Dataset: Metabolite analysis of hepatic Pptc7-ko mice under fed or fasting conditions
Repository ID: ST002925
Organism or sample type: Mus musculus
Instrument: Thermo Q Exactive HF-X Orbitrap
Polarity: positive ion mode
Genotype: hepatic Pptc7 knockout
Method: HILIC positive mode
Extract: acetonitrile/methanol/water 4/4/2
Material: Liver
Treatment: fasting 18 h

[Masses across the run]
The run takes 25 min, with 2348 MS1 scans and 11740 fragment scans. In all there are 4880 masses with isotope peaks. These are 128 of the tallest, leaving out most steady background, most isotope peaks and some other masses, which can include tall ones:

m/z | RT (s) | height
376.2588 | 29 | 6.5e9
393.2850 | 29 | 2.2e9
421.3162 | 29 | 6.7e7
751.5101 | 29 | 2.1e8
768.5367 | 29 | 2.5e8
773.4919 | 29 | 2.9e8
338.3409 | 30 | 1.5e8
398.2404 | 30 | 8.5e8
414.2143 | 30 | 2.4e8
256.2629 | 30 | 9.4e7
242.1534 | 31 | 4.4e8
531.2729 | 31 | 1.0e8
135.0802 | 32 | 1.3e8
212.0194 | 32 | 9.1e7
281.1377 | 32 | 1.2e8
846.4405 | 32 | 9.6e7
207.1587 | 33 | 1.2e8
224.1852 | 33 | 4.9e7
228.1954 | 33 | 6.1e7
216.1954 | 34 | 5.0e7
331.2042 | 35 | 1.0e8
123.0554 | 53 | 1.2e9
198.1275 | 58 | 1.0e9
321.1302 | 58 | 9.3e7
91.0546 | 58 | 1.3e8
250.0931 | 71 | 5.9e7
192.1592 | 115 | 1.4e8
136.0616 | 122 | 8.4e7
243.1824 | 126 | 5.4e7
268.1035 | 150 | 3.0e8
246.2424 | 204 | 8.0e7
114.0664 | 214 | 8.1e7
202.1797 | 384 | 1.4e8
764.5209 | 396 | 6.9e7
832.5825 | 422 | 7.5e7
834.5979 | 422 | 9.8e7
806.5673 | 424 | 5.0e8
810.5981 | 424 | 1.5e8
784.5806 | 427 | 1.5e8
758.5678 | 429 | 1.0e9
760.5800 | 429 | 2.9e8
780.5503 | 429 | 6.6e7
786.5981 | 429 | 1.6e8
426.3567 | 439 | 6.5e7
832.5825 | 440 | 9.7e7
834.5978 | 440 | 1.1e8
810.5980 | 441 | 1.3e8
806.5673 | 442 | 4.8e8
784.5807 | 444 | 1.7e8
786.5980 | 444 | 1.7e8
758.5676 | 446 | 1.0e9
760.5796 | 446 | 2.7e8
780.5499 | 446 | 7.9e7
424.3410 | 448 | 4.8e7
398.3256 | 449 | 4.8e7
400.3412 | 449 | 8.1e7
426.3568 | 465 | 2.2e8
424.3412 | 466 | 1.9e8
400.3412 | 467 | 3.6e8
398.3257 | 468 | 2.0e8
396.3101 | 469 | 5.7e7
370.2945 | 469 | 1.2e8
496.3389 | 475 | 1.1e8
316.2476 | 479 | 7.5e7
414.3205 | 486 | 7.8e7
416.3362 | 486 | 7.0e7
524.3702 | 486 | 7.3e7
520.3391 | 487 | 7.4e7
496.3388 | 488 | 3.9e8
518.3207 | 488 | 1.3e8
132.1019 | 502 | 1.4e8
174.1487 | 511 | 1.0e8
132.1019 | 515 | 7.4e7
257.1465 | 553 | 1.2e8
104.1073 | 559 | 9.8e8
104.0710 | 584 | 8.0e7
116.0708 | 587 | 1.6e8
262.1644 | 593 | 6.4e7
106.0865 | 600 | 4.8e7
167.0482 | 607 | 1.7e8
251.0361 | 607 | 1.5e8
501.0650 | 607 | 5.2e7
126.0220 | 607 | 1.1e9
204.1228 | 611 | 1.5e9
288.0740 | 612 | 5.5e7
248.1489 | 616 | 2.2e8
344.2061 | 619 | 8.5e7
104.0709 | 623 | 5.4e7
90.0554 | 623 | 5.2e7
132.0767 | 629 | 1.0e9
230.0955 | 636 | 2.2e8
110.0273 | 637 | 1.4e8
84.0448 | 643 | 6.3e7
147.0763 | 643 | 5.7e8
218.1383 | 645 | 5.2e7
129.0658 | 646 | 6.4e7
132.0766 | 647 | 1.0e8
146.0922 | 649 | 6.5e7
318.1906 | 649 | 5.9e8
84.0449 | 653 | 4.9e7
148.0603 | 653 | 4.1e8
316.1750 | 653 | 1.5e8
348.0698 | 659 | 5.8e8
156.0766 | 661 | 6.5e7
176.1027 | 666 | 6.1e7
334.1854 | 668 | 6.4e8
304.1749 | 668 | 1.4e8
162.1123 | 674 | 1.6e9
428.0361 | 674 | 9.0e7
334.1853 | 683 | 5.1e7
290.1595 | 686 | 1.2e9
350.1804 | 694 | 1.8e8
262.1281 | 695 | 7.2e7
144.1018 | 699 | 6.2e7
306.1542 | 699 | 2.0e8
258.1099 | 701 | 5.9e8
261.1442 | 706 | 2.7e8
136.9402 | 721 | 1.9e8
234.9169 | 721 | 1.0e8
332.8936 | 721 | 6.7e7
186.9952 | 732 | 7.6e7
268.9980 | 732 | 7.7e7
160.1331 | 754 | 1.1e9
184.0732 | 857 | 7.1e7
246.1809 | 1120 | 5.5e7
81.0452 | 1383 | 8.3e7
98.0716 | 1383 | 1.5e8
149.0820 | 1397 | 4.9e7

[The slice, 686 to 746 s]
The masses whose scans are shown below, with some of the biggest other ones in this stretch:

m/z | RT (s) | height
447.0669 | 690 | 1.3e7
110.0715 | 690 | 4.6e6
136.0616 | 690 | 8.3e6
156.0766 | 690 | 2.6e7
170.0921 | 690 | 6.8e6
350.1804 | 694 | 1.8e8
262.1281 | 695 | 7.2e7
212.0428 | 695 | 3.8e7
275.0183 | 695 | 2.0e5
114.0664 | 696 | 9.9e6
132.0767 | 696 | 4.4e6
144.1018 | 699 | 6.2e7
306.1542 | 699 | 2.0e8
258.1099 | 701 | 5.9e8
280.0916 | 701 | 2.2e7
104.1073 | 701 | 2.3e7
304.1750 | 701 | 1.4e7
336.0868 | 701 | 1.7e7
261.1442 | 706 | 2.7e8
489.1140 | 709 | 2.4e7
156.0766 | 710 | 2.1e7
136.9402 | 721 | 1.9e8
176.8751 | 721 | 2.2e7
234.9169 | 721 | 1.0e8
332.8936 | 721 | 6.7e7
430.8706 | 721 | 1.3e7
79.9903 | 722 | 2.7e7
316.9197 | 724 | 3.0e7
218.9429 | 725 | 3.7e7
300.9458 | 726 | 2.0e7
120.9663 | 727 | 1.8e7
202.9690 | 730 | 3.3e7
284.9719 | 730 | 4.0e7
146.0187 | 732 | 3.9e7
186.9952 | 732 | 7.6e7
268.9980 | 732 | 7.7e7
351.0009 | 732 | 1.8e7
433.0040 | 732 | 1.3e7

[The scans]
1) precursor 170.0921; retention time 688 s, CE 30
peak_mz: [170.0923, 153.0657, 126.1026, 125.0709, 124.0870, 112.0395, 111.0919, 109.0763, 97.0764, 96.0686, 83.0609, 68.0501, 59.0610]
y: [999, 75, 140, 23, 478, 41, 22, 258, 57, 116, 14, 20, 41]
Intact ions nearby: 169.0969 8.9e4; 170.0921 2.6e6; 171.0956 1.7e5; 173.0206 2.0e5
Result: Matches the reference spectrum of 3-methylhistidine. Formula C7H11N3O2, ion [M+H]+, structure Cn1cncc1CC(N)C(=O)O. Isomers are not excluded. Belongs to Organic acids and derivatives > Carboxylic acids and derivatives.
Peaks:
- 170.0923: precursor
- 153.0657: C7H9N2O2+
- 126.1026: C6H12N3+
- 125.0709: C6H9N2O+
- 124.0870: C6H10N3+
- 112.0395: C5H6NO2+
- 109.0763: C6H9N2+
- 97.0764: C5H9N2+ from *Cc1cncn1C
- 83.0609: C4H7N2+ from *c1cncn1C
- 68.0501: C4H6N+
- 59.0610: C2H7N2+

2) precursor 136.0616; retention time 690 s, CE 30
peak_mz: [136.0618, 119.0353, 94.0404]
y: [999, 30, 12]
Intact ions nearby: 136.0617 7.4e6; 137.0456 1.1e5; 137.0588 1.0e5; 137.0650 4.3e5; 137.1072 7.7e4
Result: The ion is C5H6N5+. May be an in-source fragment.
Peaks:
- 136.0618: precursor
- 119.0353: C5H3N4+
- 94.0404: C4H4N3+

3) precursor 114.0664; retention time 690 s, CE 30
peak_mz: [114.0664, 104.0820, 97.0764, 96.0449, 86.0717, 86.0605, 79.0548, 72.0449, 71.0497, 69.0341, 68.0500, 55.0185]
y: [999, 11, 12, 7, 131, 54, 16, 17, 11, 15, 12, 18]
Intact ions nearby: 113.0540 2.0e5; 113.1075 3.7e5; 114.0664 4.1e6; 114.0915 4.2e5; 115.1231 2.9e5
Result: The ion is C4H8N3O+. May be an in-source fragment.
Peaks:
- 114.0664: precursor
- 86.0717: C3H8N3+
- 72.0449: C3H6NO+
- 55.0185: C3H3O+

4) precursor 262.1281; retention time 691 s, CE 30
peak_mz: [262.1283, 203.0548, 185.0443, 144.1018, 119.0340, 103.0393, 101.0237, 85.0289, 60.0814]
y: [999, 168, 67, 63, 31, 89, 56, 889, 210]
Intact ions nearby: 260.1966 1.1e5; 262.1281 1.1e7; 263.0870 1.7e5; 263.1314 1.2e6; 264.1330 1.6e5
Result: C11H19NO6, seen as [M+H]+: CAR 4:1;O2. Only the carbons, unsaturation and extra oxygens of the chain are known. Compound class: acylcarnitine.
Peaks:
- 262.1283: precursor
- 203.0548: C8H11O6+
- 185.0443: C8H9O5+
- 144.1018: C7H14NO2+
- 103.0393: C4H7O3+
- 101.0237: C4H5O3+
- 85.0289: C4H5O2+
- 60.0814: C3H10N+

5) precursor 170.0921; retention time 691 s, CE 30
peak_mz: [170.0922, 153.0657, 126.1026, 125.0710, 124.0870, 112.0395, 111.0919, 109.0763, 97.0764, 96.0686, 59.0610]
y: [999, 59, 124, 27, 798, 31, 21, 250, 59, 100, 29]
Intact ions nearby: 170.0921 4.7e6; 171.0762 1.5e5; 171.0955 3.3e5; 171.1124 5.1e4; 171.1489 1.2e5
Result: Level 2: 3-methylhistidine | C7H11N3O2 | [M+H]+ | Cn1cncc1CC(N)C(=O)O Could also be N-Methylhistidine (CNC(Cc1c[nH]cn1)C(=O)O).
Peaks:
- 170.0922: precursor
- 153.0657: C7H9N2O2+
- 126.1026: C6H12N3+
- 125.0710: C6H9N2O+
- 124.0870: C6H10N3+
- 112.0395: C5H6NO2+
- 109.0763: C6H9N2+
- 97.0764: C5H9N2+
- 59.0610: C2H7N2+

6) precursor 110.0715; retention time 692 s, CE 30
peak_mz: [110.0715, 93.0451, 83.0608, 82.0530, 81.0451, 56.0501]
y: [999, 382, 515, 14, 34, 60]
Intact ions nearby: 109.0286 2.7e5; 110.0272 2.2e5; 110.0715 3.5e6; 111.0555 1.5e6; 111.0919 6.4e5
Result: The ion is C5H8N3+. May be an in-source fragment.
Peaks:
- 110.0715: precursor
- 93.0451: C5H5N2+
- 83.0608: C4H7N2+
- 81.0451: C4H5N2+
- 56.0501: C3H6N+

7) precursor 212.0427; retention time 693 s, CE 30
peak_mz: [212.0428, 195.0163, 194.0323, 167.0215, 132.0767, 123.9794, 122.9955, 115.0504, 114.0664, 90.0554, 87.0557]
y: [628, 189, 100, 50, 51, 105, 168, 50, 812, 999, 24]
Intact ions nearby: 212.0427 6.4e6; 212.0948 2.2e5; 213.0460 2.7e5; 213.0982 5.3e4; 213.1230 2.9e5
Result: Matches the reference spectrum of Phosphocreatine. Formula C4H10N3O5P, ion [M+H]+, structure CN(CC(=O)O)C(=N)NP(=O)(O)O. (Carboxylic acids and derivatives).
Peaks:
- 212.0428: precursor
- 195.0163: C4H8N2O5P+
- 194.0323: C4H9N3O4P+
- 167.0215: C3H8N2O4P+
- 132.0767: C4H10N3O2+ from *NC(=N)N(C)CC(=O)O
- 123.9794: CH3NO4P+
- 115.0504: C4H7N2O2+ from *C(=N)N(C)CC(=O)O
- 114.0664: C4H8N3O+
- 90.0554: C3H8NO2+
- 87.0557: C3H7N2O+

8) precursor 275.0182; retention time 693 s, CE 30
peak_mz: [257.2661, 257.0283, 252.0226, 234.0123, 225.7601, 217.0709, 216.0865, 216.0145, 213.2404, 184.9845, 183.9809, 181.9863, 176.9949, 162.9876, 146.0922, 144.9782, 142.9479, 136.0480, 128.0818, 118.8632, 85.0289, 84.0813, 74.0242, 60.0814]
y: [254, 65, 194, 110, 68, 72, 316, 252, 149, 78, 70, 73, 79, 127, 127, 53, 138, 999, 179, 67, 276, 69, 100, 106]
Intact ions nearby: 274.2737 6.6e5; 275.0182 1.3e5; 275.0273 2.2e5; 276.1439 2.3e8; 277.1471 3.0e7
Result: Fragments with one fitting formula: 85.0289 C4H5O2+, 74.0242 C2H4NO2+. The spectrum may be mixed.

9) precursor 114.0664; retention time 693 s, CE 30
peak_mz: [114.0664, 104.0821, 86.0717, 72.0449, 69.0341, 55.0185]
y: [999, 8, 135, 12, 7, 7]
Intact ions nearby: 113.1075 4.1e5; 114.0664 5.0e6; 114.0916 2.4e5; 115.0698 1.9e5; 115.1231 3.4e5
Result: The ion is C4H8N3O+. May be an in-source fragment.
Peaks:
- 114.0664: precursor
- 86.0717: C3H8N3+
- 72.0449: C3H6NO+
- 55.0185: C3H3O+

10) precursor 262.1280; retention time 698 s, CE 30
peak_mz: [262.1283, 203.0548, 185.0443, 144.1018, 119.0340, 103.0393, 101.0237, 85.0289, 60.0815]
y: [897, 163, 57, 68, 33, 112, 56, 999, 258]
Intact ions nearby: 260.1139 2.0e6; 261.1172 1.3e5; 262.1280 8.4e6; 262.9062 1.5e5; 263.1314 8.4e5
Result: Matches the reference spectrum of CAR 4:1;O2: C11H19NO6, ion [M+H]+.
Peaks:
- 262.1283: precursor
- 203.0548: C8H11O6+
- 185.0443: C8H9O5+
- 144.1018: C7H14NO2+
- 103.0393: C4H7O3+
- 101.0237: C4H5O3+
- 85.0289: C4H5O2+
- 60.0815: C3H10N+

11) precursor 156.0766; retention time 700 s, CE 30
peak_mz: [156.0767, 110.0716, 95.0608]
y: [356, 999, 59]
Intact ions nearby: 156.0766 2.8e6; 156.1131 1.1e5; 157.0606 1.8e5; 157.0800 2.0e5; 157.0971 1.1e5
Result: [M+H]+ of C6H9N3O2; a weak lead is histidine, NC(Cc1c[nH]cn1)C(=O)O or something close to it. Class: Carboxylic acids and derivatives.
Possible structures for C6H9N3O2 [M+H]+ (probability):
- 0.47 histidine, NC(Cc1c[nH]cn1)C(=O)O
- 0.53 none of these
Peaks:
- 156.0767: precursor
- 110.0716: C5H8N3+
- 95.0608: C5H7N2+

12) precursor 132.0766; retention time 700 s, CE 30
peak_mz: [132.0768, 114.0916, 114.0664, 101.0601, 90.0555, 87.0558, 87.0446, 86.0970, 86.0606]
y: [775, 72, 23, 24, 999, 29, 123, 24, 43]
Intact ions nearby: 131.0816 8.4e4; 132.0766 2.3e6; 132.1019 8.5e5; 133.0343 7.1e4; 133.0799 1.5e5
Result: [M+H]+ of C4H9N3O2; a weak lead is Creatine, CN(CC(=O)O)C(=N)N or something close to it.
Possible structures for C4H9N3O2 [M+H]+ (probability):
- 0.41 Creatine, CN(CC(=O)O)C(=N)N
- 0.59 none of these
Peaks:
- 132.0768: precursor
- 90.0555: C3H8NO2+

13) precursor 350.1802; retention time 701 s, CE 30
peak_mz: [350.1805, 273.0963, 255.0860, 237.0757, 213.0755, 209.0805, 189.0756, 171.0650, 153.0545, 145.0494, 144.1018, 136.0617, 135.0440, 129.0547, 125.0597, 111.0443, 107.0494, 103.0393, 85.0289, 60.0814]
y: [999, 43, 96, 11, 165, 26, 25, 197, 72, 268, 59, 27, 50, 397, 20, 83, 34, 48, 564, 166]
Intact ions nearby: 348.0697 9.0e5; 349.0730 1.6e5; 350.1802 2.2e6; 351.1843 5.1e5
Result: A weak lead: CAR 8:1;O4, C15H27NO8, [M+H]+.
Peaks:
- 350.1805: precursor
- 273.0963: C12H17O7+
- 255.0860: C12H15O6+
- 189.0756: C8H13O5+
- 171.0650: C8H11O4+
- 153.0545: C8H9O3+
- 145.0494: C6H9O4+
- 144.1018: C7H14NO2+
- 135.0440: C8H7O2+
- 129.0547: C6H9O3+
- 111.0443: C6H7O2+
- 107.0494: C7H7O+
- 103.0393: C4H7O3+
- 85.0289: C4H5O2+
- 60.0814: C3H10N+

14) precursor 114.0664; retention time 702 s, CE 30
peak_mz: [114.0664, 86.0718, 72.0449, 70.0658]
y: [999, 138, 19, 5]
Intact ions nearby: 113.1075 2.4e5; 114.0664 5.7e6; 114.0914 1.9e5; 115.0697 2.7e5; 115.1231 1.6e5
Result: [M+H]+ of C4H7N3O; best candidate, uncertain: Creatinine, CN1CC(=O)NC1=N.
Possible structures for C4H7N3O [M+H]+ (probability):
- 0.59 Creatinine, CN1CC(=O)NC1=N
- 0.41 none of these
Peaks:
- 114.0664: precursor
- 86.0718: C3H8N3+
- 72.0449: C3H6NO+

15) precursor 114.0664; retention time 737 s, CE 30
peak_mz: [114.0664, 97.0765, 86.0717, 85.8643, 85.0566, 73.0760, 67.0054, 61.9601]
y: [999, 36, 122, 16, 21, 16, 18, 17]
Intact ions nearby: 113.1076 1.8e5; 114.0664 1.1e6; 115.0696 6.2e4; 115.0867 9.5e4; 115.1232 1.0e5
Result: [M+H]+ of C4H7N3O; best candidate, uncertain: Creatinine, CN1CC(=O)NC1=N. This scan alone may not settle the call.
Possible structures (probability):
- 0.50 Creatinine, CN1CC(=O)NC1=N as [M+H]+
- 0.06 Creatine, CN(CC(=O)O)C(=N)N as [M+H-H2O]+
- 0.44 none of these
Peaks:
- 114.0664: precursor
- 86.0717: C3H8N3+
- 67.0054: C3HNO+•

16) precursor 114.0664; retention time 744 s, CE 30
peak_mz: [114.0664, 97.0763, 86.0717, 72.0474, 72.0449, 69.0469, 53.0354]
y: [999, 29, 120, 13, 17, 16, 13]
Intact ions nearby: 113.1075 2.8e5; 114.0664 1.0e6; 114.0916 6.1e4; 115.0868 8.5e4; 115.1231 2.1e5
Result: [M+H]+ of C4H7N3O; a weak lead is Creatinine, CN1CC(=O)NC1=N or something close to it.
Possible structures (probability):
- 0.36 Creatinine, CN1CC(=O)NC1=N as [M+H]+
- 0.07 Creatine, CN(CC(=O)O)C(=N)N as [M+H-H2O]+
- 0.57 none of these
Peaks:
- 114.0664: precursor
- 86.0717: C3H8N3+
- 72.0449: C3H6NO+

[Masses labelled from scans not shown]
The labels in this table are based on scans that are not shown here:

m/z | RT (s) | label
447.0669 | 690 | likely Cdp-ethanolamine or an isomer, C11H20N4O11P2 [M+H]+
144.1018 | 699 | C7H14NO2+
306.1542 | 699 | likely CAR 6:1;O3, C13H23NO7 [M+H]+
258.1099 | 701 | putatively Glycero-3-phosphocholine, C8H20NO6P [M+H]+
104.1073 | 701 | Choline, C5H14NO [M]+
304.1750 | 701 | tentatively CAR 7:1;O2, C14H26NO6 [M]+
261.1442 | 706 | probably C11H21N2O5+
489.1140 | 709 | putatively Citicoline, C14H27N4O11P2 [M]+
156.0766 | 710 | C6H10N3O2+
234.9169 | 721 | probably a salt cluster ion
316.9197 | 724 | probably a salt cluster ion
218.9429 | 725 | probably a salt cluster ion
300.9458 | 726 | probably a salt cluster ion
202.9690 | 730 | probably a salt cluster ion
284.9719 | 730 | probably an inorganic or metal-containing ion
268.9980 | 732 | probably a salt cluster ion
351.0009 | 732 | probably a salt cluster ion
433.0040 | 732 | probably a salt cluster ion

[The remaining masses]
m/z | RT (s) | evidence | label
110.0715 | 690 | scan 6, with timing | C5H8N3+, probably an in-source fragment of the molecule that gives 156.0766 (tentatively histidine or an isomer)
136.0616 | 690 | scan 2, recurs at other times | C5H6N5+ (perhaps background, or a peak's tail)
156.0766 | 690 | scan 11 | tentatively histidine or an isomer, C6H9N3O2 [M+H]+
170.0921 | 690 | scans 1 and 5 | putatively 3-methylhistidine, C7H11N3O2 [M+H]+
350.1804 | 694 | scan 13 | tentatively CAR 8:1;O4, C15H27NO8 [M+H]+
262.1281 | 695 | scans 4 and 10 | putatively CAR 4:1;O2, C11H19NO6 [M+H]+
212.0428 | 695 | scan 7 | putatively Phosphocreatine, C4H10N3O5P [M+H]+
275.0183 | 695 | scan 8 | not assigned
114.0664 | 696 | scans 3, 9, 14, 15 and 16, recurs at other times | tentatively Creatinine, C4H7N3O [M+H]+ (perhaps background, or a peak's tail)
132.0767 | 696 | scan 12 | tentatively Creatine or an isomer, C4H9N3O2 [M+H]+
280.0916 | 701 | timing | probably [M+Na]+ of the molecule that gives 258.1099 (putatively Glycero-3-phosphocholine)
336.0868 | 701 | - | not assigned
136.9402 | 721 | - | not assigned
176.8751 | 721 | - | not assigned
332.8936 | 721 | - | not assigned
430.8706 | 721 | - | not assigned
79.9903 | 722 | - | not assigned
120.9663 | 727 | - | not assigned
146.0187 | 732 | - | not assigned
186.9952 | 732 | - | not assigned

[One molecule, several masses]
- At 690 s, 2 masses probably come from one molecule, tentatively histidine or an isomer (C6H9N3O2): 156.0766 [M+H]+ and 110.0715 fragment.
- At 701 s, 2 masses probably come from one molecule, putatively Glycero-3-phosphocholine (C8H20NO6P): 258.1099 [M+H]+ and 280.0916 [M+Na]+.